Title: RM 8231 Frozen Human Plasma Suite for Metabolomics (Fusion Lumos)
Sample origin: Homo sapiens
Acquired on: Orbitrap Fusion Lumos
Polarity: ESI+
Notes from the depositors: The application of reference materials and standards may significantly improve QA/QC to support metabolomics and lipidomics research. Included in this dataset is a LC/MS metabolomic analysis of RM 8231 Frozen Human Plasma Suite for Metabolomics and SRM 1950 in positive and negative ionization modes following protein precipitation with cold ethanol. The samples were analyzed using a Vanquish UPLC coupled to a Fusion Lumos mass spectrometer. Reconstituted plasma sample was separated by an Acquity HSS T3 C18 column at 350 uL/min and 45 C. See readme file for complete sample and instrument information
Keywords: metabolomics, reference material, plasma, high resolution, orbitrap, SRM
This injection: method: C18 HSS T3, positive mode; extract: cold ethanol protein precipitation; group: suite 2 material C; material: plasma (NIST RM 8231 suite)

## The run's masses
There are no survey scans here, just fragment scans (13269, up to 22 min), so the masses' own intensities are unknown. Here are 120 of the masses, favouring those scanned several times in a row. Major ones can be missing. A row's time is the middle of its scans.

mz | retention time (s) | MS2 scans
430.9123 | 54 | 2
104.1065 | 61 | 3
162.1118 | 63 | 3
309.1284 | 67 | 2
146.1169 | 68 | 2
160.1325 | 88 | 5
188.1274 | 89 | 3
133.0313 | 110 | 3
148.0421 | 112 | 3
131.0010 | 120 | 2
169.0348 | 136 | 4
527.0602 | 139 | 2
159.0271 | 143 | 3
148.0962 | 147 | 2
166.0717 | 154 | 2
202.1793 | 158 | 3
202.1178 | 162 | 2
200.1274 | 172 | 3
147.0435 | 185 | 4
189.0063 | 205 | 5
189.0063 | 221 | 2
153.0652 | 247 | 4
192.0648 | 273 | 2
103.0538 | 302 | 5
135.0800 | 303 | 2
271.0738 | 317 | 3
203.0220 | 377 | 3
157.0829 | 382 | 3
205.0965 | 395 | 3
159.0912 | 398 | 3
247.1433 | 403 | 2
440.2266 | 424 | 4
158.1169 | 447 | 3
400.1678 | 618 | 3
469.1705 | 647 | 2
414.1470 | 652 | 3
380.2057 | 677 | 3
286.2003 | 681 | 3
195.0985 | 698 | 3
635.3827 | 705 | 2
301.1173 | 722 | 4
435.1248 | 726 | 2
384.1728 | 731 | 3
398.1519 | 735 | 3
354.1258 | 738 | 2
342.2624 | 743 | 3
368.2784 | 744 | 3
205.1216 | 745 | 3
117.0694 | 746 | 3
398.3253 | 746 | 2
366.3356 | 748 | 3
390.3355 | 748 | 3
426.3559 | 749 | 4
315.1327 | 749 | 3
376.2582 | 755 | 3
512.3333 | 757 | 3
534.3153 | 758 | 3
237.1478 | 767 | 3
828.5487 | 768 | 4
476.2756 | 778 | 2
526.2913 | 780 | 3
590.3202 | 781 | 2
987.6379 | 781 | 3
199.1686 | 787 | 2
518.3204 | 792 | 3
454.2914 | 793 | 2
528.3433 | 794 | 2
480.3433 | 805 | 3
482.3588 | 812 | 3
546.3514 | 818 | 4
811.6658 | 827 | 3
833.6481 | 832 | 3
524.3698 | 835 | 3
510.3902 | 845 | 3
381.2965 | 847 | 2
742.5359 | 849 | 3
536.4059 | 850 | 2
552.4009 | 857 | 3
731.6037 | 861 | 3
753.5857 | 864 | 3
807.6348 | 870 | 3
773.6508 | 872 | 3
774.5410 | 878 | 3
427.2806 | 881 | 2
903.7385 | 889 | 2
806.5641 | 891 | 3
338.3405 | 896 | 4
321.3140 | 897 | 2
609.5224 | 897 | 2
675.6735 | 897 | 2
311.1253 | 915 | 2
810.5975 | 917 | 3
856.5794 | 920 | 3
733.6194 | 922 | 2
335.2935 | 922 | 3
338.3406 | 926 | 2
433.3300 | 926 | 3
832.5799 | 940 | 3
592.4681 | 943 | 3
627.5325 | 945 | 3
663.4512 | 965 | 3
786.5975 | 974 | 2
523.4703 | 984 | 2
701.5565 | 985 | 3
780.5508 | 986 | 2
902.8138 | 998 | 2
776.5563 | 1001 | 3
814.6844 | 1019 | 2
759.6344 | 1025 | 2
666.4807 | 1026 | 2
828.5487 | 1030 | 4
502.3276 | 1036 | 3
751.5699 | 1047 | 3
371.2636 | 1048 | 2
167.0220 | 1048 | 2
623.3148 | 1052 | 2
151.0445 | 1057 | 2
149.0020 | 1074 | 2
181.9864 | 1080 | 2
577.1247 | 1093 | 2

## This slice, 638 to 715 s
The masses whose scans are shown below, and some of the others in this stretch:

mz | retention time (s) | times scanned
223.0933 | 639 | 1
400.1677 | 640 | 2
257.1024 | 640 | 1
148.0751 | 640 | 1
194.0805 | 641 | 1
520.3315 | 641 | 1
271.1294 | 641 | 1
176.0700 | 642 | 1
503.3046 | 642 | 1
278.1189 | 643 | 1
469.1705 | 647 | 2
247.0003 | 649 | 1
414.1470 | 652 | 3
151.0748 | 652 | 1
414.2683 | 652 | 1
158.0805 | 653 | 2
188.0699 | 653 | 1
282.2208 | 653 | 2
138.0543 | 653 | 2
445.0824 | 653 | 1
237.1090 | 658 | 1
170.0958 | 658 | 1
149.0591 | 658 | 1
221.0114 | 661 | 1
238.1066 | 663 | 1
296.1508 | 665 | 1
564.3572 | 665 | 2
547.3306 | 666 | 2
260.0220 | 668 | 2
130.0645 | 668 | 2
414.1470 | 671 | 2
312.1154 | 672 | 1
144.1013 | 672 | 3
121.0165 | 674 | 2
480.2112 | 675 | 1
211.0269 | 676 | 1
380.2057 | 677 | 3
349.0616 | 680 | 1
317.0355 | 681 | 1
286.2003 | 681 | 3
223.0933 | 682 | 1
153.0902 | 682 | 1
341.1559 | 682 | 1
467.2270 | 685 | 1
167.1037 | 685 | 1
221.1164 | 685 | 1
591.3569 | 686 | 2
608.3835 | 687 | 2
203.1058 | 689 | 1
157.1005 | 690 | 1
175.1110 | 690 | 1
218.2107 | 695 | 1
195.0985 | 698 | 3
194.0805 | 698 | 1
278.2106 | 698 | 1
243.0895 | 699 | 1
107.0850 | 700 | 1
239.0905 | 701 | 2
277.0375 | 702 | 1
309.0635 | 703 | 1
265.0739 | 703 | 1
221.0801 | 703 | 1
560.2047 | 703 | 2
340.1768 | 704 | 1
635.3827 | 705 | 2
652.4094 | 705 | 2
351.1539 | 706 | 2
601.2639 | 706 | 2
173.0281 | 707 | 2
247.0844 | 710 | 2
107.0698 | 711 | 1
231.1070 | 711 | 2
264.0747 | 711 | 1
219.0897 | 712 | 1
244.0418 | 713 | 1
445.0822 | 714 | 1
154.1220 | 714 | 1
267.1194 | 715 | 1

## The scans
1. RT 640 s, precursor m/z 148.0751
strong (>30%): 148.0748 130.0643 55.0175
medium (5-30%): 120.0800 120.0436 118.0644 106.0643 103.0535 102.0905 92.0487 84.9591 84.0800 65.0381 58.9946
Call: Ion formula C9H10NO+; adduct and structure open. Estimated probability 1.00.
Annotated peaks: 55.0175: C3H3O+ loss of C6H7N; 65.0381: C5H5+ loss of C4H5NO; 92.0487: C6H6N+ loss of C3H4O; 103.0535: C8H7+ loss of CH3NO; 106.0643: C7H8N+ loss of C2H2O; 118.0644: C8H8N+ loss of CH2O; 120.0436: C7H6NO+ loss of C2H4; 120.0800: C8H10N+ loss of CO; 130.0643: C9H8N+ loss of H2O; 148.0748: precursor

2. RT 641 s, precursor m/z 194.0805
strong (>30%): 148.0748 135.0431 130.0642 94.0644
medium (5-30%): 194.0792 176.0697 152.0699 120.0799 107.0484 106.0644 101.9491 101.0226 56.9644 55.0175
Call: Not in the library, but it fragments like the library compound (CC(O)CNC(C(=O)O)c1ccccc1) offset by -16.0313 = -CH4. Formula C10H11NO3, [M+H]+. The scaffold is a hypothesis.
Annotated peaks: 106.0644: C7H8N+ loss of C3H4O3; 107.0484: C7H7O+ loss of C3H5NO2; 130.0642: C9H8N+ loss of CH2O2 + H2O; 135.0431: C8H7O2+ loss of C2H5NO; 148.0748: C9H10NO+ loss of CH2O2; 176.0697: C10H10NO2+ loss of H2O; 194.0792: precursor

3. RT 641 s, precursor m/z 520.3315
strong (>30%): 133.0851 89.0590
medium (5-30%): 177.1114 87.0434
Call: C22H46O12, seen as [M+NH4]+. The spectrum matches undecaethylene glycol, OCCOCCOCCOCCOCCOCCOCCOCCOCCOCCOCCO (MSI level 2).
Annotated peaks: 87.0434: C4H7O2+; 89.0590: C4H9O2+; 133.0851: C6H13O3+; 177.1114: C8H17O4+

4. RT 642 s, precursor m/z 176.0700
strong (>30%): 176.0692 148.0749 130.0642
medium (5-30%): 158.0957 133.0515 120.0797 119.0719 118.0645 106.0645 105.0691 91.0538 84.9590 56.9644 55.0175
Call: Appears at about the same time as scan 2, and together they fit one molecule, C10H11NO3, as [M+H]+ there and [M+H-H2O]+ here. That would make the ion C10H10NO2+.
Annotated peaks: 55.0175: C3H3O+; 91.0538: C7H7+ loss of C3H3NO2; 105.0691: C8H9+ loss of C2HNO2; 106.0645: C7H8N+ loss of C3H2O2; 118.0645: C8H8N+ loss of C2H2O2; 119.0719: C8H9N+•; 120.0797: C8H10N+ loss of C2O2; 130.0642: C9H8N+ loss of CH2O2; 148.0749: C9H10NO+ loss of CO; 176.0692: precursor
Structure candidates for C10H11NO3 [M+H-H2O]+, most likely first: 4-(2-aminophenyl)-4-oxobutanoic acid, Nc1ccccc1C(=O)CCC(=O)O: 31%; 4-Anilino-4-oxobutanoic acid, O=C(O)CCC(=O)Nc1ccccc1: 4%; none of these: 65%

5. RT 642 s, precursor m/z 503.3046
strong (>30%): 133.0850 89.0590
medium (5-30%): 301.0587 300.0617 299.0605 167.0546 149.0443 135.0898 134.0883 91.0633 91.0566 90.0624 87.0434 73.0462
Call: Appears at about the same time as scan 3, and together they fit one molecule, C22H46O12, as [M+NH4]+ there and [M+H]+ here. [M+H]+ of C22H46O12, probably undecaethylene glycol, OCCOCCOCCOCCOCCOCCOCCOCCOCCOCCOCCO. Estimated probability 0.85. Class: Organooxygen compounds.
Annotated peaks: 87.0434: C4H7O2+; 89.0590: C4H9O2+; 133.0850: C6H13O3+; 149.0443: C5H9O5+; 167.0546: C5H11O6+
Structure candidates for C22H46O12 [M+H]+, most likely first: undecaethylene glycol, OCCOCCOCCOCCOCCOCCOCCOCCOCCOCCOCCO: 85%; none of these: 15%

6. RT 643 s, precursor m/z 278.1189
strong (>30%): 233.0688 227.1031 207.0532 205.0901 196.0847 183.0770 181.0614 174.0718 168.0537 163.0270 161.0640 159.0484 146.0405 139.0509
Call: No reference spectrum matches. Formula: undetermined.

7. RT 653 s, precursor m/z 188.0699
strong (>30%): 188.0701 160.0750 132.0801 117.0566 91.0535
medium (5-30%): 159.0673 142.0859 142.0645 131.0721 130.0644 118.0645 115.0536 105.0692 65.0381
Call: Ion formula C11H10NO2+; adduct and structure open. Estimated probability 0.99.
Annotated peaks: 65.0381: C5H5+; 91.0535: C7H7+ loss of C4H3NO2; 105.0692: C8H9+ loss of C3HNO2; 115.0536: C9H7+ loss of C2H3NO2; 117.0566: C8H7N+•; 118.0645: C8H8N+ loss of C3H2O2; 130.0644: C9H8N+ loss of C2H2O2; 131.0721: C9H9N+•; 132.0801: C9H10N+ loss of C2O2; 142.0645: C10H8N+ loss of CH2O2; 159.0673: C10H9NO+•; 160.0750: C10H10NO+ loss of CO; 188.0701: precursor

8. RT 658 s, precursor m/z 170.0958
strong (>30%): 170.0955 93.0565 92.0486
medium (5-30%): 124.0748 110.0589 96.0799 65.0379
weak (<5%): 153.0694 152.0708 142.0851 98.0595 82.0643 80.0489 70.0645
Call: Ion formula C12H12N+; adduct and structure open. Estimated probability 1.00.
Annotated peaks: 65.0379: C5H5+; 70.0645: C4H8N+; 80.0489: C5H6N+ loss of C7H6; 82.0643: C5H8N+ loss of C7H4; 92.0486: C6H6N+ loss of C6H6; 93.0565: C6H7N+•; 153.0694: C12H9+ loss of NH3; 170.0955: precursor

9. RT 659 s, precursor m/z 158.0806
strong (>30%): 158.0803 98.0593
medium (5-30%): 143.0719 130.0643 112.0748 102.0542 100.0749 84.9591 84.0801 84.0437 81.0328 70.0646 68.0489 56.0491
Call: Ion formula C7H12NO3+; adduct and structure open. Estimated probability 0.99.
Annotated peaks: 56.0491: C3H6N+; 68.0489: C4H6N+ loss of C3H6O3; 70.0646: C4H8N+ loss of C3H4O3; 81.0328: C5H5O+ loss of C2H7NO2; 84.0437: C4H6NO+ loss of C3H6O2; 84.0801: C5H10N+ loss of C2H2O3; 98.0593: C5H8NO+ loss of C2H4O2; 100.0749: C5H10NO+ loss of C2H2O2; 102.0542: C4H8NO2+ loss of C3H4O; 112.0748: C6H10NO+ loss of CH2O2; 158.0803: precursor

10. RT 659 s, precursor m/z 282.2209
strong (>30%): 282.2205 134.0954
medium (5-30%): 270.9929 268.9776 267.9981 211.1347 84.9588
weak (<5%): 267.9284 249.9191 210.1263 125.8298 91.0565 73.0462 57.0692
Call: Ion formula C20H28N+; adduct and structure open. Estimated probability 0.98. Class: Benzene and substituted derivatives.
Annotated peaks: 57.0692: C4H9+; 134.0954: C9H12N+; 210.1263: C15H16N+ loss of C5H12; 211.1347: C15H17N+•; 282.2205: precursor
Structure candidates for C20H27N [M+H]+, most likely first: N-phenyl-4-(2,4,4-trimethylpentan-2-yl)aniline, CC(C)(C)CC(C)(C)c1ccc(Nc2ccccc2)cc1: 15%; DBDPA, CC(C)(C)c1ccc(Nc2ccc(C(C)(C)C)cc2)cc1: 4%; none of these: 81%

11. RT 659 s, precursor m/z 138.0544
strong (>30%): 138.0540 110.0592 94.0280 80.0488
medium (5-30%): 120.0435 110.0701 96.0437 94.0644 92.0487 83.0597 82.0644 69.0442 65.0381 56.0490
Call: Ion formula C7H8NO2+; adduct and structure open. Estimated probability 0.99.
Annotated peaks: 56.0490: C3H6N+ loss of C4H2O2; 65.0381: C5H5+ loss of C2H3NO2; 80.0488: C5H6N+ loss of C2H2O2; 82.0644: C5H8N+ loss of C2O2; 92.0487: C6H6N+ loss of CH2O2; 94.0280: C5H4NO+ loss of C2H4O; 94.0644: C6H8N+ loss of CO2; 96.0437: C5H6NO+ loss of C2H2O; 110.0592: C6H8NO+ loss of CO; 120.0435: C7H6NO+ loss of H2O; 138.0540: precursor

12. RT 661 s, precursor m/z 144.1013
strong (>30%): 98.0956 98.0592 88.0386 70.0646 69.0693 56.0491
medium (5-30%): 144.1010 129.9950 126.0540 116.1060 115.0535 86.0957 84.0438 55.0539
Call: Ion formula C7H14NO2+; adduct and structure open. May be an in-source fragment. Estimated probability 0.99.
Annotated peaks: 55.0539: C4H7+ loss of C3H7NO2; 56.0491: C3H6N+ loss of C4H8O2; 69.0693: C5H9+ loss of C2H5NO2; 70.0646: C4H8N+ loss of C3H6O2; 84.0438: C4H6NO+ loss of C3H8O; 86.0957: C5H12N+ loss of C2H2O2; 88.0386: C3H6NO2+ loss of C4H8; 98.0592: C5H8NO+ loss of C2H6O; 98.0956: C6H12N+ loss of CH2O2; 116.1060: C6H14NO+ loss of CO; 144.1010: precursor

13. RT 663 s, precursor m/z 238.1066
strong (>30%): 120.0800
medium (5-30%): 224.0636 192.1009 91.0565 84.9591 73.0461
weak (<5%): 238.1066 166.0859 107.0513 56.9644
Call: Likely formula C12H15NO4 ([M+H]+, ion C12H16NO4+). Estimated probability 0.99. Class: Carboxylic acids and derivatives.
Annotated peaks: 120.0800: C8H10N+; 166.0859: C9H12NO2+ loss of C3H4O2; 192.1009: C11H14NO2+ loss of CH2O2; 238.1066: precursor
Structure candidates for C12H15NO4 [M+H]+, most likely first: N-lactoyl-phenylalanine, CC(O)C(=O)NC(Cc1ccccc1)C(=O)O: 18%; none of these: 82%

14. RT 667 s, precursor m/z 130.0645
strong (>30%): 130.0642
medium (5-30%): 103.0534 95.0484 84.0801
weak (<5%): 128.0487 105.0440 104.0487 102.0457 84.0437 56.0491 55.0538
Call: Level 2: Quinoline | C9H7N | [M+H]+ | c1ccc2ncccc2c1 The isomer Isoquinoline (c1ccc2cnccc2c1) fits about as well.
Annotated peaks: 103.0534: C8H7+ loss of HCN; 130.0642: precursor

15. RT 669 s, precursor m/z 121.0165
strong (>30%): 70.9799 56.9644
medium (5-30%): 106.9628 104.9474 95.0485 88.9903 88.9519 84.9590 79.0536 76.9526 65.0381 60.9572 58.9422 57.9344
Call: Likely inorganic or metal-containing ion. Estimated probability 0.80.

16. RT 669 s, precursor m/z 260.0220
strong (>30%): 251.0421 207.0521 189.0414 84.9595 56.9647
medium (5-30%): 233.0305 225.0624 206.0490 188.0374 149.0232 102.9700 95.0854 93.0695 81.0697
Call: Likely calcium adduct ion: CaC11H10NO4+. Estimated probability 0.64.

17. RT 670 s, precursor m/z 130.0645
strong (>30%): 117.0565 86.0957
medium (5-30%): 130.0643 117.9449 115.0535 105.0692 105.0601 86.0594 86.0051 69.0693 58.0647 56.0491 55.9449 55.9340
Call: Ion formula C9H8N+; adduct and structure open. May be an in-source fragment. Much of the strong signal is not assigned to this ion.

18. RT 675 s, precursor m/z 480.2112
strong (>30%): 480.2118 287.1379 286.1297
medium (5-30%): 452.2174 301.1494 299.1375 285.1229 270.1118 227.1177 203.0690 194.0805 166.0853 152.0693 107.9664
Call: Likely formula C26H29N3O6 ([M+H]+, ion C26H30N3O6+). Estimated probability 0.88. Class: Tetrapyrroles and derivatives.
Annotated peaks: 152.0693: C8H10NO2+; 166.0853: C9H12NO2+; 194.0805: C10H12NO3+; 203.0690: C12H11O3+; 286.1297: C16H18N2O3+•; 287.1379: C16H19N2O3+; 299.1375: C17H19N2O3+; 301.1494: C14H23NO6+•; 480.2118: precursor
Structure candidates for C26H29N3O6 [M+H]+, most likely first: C=CC1=C(C)C(=O)NC1=Cc1[nH]c(Cc2[nH]c(C=O)c(C)c2CCC(=O)O)c(CCC(=O)O)c1C: 33%; C=CC1=C(C)C(=Cc2[nH]c(Cc3[nH]c(C=O)c(C)c3CCC(=O)O)c(CCC(=O)O)c2C)NC1=O: 20%; none of these: 47%

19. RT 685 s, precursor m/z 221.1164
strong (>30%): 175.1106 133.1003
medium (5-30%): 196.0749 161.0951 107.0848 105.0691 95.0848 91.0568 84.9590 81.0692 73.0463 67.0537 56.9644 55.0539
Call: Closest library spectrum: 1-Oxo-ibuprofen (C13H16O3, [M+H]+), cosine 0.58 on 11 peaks; too weak to name it. Ranked ion formulas (unconfirmed): C13H17O3+ 0.72. The first would be C13H16O3 as [M+H]+. Assuming C13H17O3+: fragments: 175.1106 C12H15O+, 161.0951 C11H13O+, 133.1003 C10H13+, 107.0848 C8H11+, 105.0691 C8H9+, 95.0848 C7H11+, 81.0692 C6H9+, 67.0537 C5H7+, 55.0539 C4H7+. Precursor loses CH2O2 to 175.1106, C2H4O2 to 161.0951.

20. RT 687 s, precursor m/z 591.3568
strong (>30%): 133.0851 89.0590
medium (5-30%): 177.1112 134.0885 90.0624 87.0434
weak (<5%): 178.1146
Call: Tentative: HO-PEG13-OH (C26H54O14, [M+H]+), O(CCOCCOCCOCCOCCO)CCOCCOCCOCCOCCOCCOCCOCCO, or a close isomer.
Annotated peaks: 87.0434: C4H7O2+; 89.0590: C4H9O2+; 133.0851: C6H13O3+; 177.1112: C8H17O4+

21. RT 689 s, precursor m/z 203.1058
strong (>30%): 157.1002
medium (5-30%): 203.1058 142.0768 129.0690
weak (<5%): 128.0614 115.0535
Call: Ion formula C13H15O2+; adduct and structure open. Estimated probability 1.00.
Annotated peaks: 129.0690: C10H9+ loss of C3H6O2; 142.0768: C11H10+•; 157.1002: C12H13+ loss of CH2O2; 203.1058: precursor

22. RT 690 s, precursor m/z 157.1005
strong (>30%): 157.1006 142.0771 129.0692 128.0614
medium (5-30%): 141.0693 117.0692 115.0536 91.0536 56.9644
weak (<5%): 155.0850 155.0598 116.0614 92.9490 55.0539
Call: Ion formula C12H13+; adduct and structure open. Estimated probability 1.00.
Annotated peaks: 91.0536: C7H7+ loss of C5H6; 115.0536: C9H7+ loss of C3H6; 117.0692: C9H9+ loss of C3H4; 128.0614: C10H8+•; 129.0692: C10H9+ loss of C2H4; 141.0693: C11H9+ loss of CH4; 142.0771: C11H10+•; 157.1006: precursor

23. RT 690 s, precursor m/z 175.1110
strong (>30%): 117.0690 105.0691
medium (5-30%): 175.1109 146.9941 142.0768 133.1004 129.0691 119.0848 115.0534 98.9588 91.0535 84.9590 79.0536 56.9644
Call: Ion formula C12H15O+; adduct and structure open. Estimated probability 0.99.
Annotated peaks: 79.0536: C6H7+ loss of C6H8O; 91.0535: C7H7+ loss of C5H8O; 105.0691: C8H9+ loss of C4H6O; 115.0534: C9H7+ loss of C3H8O; 117.0690: C9H9+ loss of C3H6O; 119.0848: C9H11+ loss of C3H4O; 129.0691: C10H9+ loss of C2H6O; 133.1004: C10H13+ loss of C2H2O; 175.1109: precursor

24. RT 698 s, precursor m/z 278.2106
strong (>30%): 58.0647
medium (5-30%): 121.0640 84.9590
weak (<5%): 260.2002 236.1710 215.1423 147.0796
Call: Venlafaxine, C17H27NO2, [M+H]+, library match (level 2). SMILES COc1ccc(C(CN(C)C)C2(O)CCCCC2)cc1 No standard was run, so an isomer is possible. Compound class: Benzenoids > Phenol ethers.
Annotated peaks: 58.0647: C3H8N+ dimethyliminium; 121.0640: C8H9O+; 147.0796: C10H11O+; 215.1423: C15H19O+

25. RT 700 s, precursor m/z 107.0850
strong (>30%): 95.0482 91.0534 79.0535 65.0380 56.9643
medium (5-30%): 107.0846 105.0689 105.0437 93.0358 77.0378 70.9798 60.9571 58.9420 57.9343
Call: Ion formula C8H11+; adduct and structure open. May be an in-source fragment. Estimated probability 0.96.
Annotated peaks: 65.0380: C5H5+ loss of C3H6; 77.0378: C6H5+ loss of C2H6; 79.0535: C6H7+ loss of C2H4; 91.0534: C7H7+ loss of CH4; 107.0846: precursor

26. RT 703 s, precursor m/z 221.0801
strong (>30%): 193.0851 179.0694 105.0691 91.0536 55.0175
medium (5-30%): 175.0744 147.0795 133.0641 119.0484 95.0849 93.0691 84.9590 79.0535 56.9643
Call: Ion formula C12H13O4+; adduct and structure open. Estimated probability 0.99.
Annotated peaks: 55.0175: C3H3O+; 79.0535: C6H7+; 91.0536: C7H7+; 93.0691: C7H9+; 105.0691: C8H9+; 119.0484: C8H7O+; 133.0641: C9H9O+ loss of C3H4O3; 147.0795: C10H11O+ loss of C2H2O3; 175.0744: C11H11O2+ loss of CH2O2; 179.0694: C10H11O3+ loss of C2H2O; 193.0851: C11H13O3+ loss of CO

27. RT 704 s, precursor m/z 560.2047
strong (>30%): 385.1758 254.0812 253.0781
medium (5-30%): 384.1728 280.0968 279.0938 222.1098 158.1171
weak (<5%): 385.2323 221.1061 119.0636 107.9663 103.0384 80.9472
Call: Likely formula C27H33N3O8S ([M+H]+, ion C27H34N3O8S+). Estimated probability 0.97. Class: Benzothiazepines.
Annotated peaks: 158.1171: C8H16NO2+; 221.1061: C15H13N2+; 253.0781: C15H13N2S+; 254.0812: C18H10N2+•; 279.0938: C17H15N2S+; 280.0968: C20H12N2+•; 385.1758: C18H29N2O5S+
Structure candidates for C27H33N3O8S [M+H]+, most likely first: O=C(O)C1OC(OCCOCCN2CCN(C3=Nc4ccccc4Sc4ccccc43)CC2)C(O)C(O)C1O (in silico): 21%; none of these: 79%

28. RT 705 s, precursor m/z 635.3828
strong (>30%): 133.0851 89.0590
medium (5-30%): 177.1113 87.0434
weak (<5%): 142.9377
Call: [M+H]+ of C28H58O15, probably HO-PEG14-OH, OCCOCCOCCOCCOCCOCCOCCOCCOCCOCCOCCOCCOCCOCCO. Estimated probability 0.83. Class: Organooxygen compounds.
Annotated peaks: 87.0434: C4H7O2+; 89.0590: C4H9O2+; 133.0851: C6H13O3+; 177.1113: C8H17O4+
Structure candidates for C28H58O15 [M+H]+, most likely first: HO-PEG14-OH, OCCOCCOCCOCCOCCOCCOCCOCCOCCOCCOCCOCCOCCOCCO: 83%; none of these: 17%

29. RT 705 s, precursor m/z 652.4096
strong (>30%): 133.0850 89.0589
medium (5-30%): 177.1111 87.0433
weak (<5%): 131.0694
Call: Appears at about the same time as scan 28, and the two masses fit one molecule, C28H58O15, as [M+H]+ there and [M+NH4]+ here. Level 3: C28H58O15 | [M+NH4]+ | HO-PEG14-OH or isomer | O(CCO)CCOCCOCCOCCOCCOCCOCCOCCOCCOCCOCCOCCOCCO.
Annotated peaks: 87.0433: C4H7O2+; 89.0589: C4H9O2+; 131.0694: C6H11O3+; 133.0850: C6H13O3+; 177.1111: C8H17O4+

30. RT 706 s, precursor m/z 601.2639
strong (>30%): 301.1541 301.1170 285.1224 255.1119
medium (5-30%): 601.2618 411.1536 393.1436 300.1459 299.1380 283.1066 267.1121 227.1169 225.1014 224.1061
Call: Likely formula C33H36N4O7 ([M+H]+, ion C33H37N4O7+). Estimated probability 0.98. Class: Tetrapyrroles and derivatives.
Annotated peaks: 224.1061: C15H14NO+; 225.1014: C14H13N2O+; 227.1169: C14H15N2O+; 255.1119: C15H15N2O2+; 283.1066: C16H15N2O3+; 301.1170: C16H17N2O4+; 601.2618: precursor

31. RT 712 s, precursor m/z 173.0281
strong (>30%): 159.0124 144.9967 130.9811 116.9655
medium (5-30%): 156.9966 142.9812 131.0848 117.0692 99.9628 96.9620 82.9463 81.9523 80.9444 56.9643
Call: Likely inorganic or metal-containing ion. This scan alone may not settle the call. Estimated probability 0.78.

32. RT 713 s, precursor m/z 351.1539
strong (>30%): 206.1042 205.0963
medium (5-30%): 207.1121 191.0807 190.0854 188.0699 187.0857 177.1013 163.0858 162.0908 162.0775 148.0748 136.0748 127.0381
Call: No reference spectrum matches. Formula: undetermined. Precursor loses C6H10O4 to 205.0963. By mass alone: 136.0748 C8H10NO+, 127.0381 C6H7O3+.

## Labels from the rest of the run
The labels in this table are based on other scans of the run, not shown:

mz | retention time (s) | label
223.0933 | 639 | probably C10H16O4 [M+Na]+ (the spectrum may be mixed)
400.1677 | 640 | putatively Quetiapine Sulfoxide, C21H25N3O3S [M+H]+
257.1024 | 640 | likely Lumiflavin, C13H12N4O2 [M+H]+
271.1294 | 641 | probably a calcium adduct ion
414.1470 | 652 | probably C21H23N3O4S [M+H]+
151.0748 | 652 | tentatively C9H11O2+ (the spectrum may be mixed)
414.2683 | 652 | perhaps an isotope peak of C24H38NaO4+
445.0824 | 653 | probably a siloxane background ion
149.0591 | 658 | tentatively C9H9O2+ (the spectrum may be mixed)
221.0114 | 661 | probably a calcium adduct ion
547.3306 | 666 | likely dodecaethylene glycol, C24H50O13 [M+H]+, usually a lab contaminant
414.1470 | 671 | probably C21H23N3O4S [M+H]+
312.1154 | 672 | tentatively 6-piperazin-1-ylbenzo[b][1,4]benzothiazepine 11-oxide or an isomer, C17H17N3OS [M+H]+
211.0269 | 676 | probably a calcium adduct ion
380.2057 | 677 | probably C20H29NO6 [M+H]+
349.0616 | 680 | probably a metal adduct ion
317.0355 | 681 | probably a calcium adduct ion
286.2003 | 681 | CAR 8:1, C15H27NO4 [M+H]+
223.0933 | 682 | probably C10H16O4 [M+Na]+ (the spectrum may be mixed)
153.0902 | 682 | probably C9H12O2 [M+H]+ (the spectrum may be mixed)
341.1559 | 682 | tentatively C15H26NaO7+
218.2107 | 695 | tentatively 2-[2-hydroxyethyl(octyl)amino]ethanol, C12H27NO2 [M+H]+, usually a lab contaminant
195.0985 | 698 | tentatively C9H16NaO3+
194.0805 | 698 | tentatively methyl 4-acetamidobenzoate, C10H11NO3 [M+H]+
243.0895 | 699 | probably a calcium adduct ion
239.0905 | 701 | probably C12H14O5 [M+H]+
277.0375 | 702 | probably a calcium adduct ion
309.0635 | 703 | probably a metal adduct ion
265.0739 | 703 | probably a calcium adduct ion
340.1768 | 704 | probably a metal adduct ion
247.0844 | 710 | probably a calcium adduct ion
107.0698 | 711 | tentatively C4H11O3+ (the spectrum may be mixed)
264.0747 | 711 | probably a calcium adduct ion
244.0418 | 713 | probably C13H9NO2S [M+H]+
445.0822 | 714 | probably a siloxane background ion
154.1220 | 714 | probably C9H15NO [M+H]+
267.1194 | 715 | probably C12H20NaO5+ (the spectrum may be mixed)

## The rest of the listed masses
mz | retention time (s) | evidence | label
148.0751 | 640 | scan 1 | C9H10NO+
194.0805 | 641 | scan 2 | probably C10H11NO3 [M+H]+
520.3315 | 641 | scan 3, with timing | probably [M+NH4]+ of the molecule that gives 503.3046 (likely undecaethylene glycol), usually a lab contaminant
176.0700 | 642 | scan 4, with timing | probably [M+H-H2O]+ of the molecule that gives 194.0805 (C10H11NO3)
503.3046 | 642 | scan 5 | likely undecaethylene glycol, C22H46O12 [M+H]+, usually a lab contaminant
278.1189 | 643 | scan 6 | no label
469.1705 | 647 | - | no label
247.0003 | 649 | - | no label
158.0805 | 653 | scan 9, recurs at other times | C7H12NO3+ (perhaps background, or a peak's tail)
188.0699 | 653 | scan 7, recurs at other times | C11H10NO2+ (perhaps background, or a peak's tail)
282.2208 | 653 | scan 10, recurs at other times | C20H28N+ (perhaps background, or a peak's tail)
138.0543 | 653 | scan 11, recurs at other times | C7H8NO2+ (perhaps background, or a peak's tail)
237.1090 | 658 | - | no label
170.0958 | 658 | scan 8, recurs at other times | C12H12N+ (perhaps background, or a peak's tail)
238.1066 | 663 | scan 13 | probably C12H15NO4 [M+H]+
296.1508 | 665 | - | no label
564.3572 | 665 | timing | probably [M+NH4]+ of the molecule that gives 547.3306 (likely dodecaethylene glycol), usually a lab contaminant
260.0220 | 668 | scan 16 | probably a calcium adduct ion
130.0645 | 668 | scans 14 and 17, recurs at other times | putatively Quinoline or an isomer, C9H7N [M+H]+ (perhaps background, or a peak's tail)
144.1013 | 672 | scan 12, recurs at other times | C7H14NO2+ (perhaps background, or a peak's tail)
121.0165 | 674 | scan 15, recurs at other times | probably an inorganic or metal-containing ion (perhaps background, or a peak's tail)
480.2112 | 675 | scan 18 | probably C26H29N3O6 [M+H]+
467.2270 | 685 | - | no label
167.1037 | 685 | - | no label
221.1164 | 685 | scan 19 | no label
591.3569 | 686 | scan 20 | tentatively HO-PEG13-OH or an isomer, C26H54O14 [M+H]+, usually a lab contaminant
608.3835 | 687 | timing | probably [M+NH4]+ of the molecule that gives 591.3569 (tentatively HO-PEG13-OH or an isomer), usually a lab contaminant
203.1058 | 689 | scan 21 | C13H15O2+
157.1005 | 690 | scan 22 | C12H13+
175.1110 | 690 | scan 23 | C12H15O+
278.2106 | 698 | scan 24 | putatively Venlafaxine, C17H27NO2 [M+H]+
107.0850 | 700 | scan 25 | probably C8H11+
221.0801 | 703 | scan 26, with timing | probably [M+H-H2O]+ of the molecule that gives 239.0905 (C12H14O5)
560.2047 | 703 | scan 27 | probably C27H33N3O8S [M+H]+
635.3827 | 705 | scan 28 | likely HO-PEG14-OH, C28H58O15 [M+H]+, usually a lab contaminant
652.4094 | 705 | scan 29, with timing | probably [M+NH4]+ of the molecule that gives 635.3827 (likely HO-PEG14-OH), usually a lab contaminant
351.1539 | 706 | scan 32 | no label
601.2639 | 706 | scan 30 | probably C33H36N4O7 [M+H]+
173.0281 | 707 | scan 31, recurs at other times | probably an inorganic or metal-containing ion (perhaps background, or a peak's tail)
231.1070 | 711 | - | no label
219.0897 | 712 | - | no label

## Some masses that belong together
- At 641 s, 2 masses probably come from one molecule, C10H11NO3: 194.0805 [M+H]+ and 176.0700 [M+H-H2O]+.
- At 642 s, 2 masses probably come from one molecule, likely undecaethylene glycol (C22H46O12), usually a lab contaminant: 503.3046 [M+H]+ and 520.3315 [M+NH4]+.
- At 666 s, 2 masses probably come from one molecule, likely dodecaethylene glycol (C24H50O13), usually a lab contaminant: 547.3306 [M+H]+ and 564.3572 [M+NH4]+.
- At 686 s, 2 masses probably come from one molecule, tentatively HO-PEG13-OH or an isomer (C26H54O14), usually a lab contaminant: 591.3569 [M+H]+ and 608.3835 [M+NH4]+.
- At 701 s, 2 masses probably come from one molecule, C12H14O5: 239.0905 [M+H]+ and 221.0801 [M+H-H2O]+.
- At 705 s, 2 masses probably come from one molecule, likely HO-PEG14-OH (C28H58O15), usually a lab contaminant: 635.3827 [M+H]+ and 652.4094 [M+NH4]+.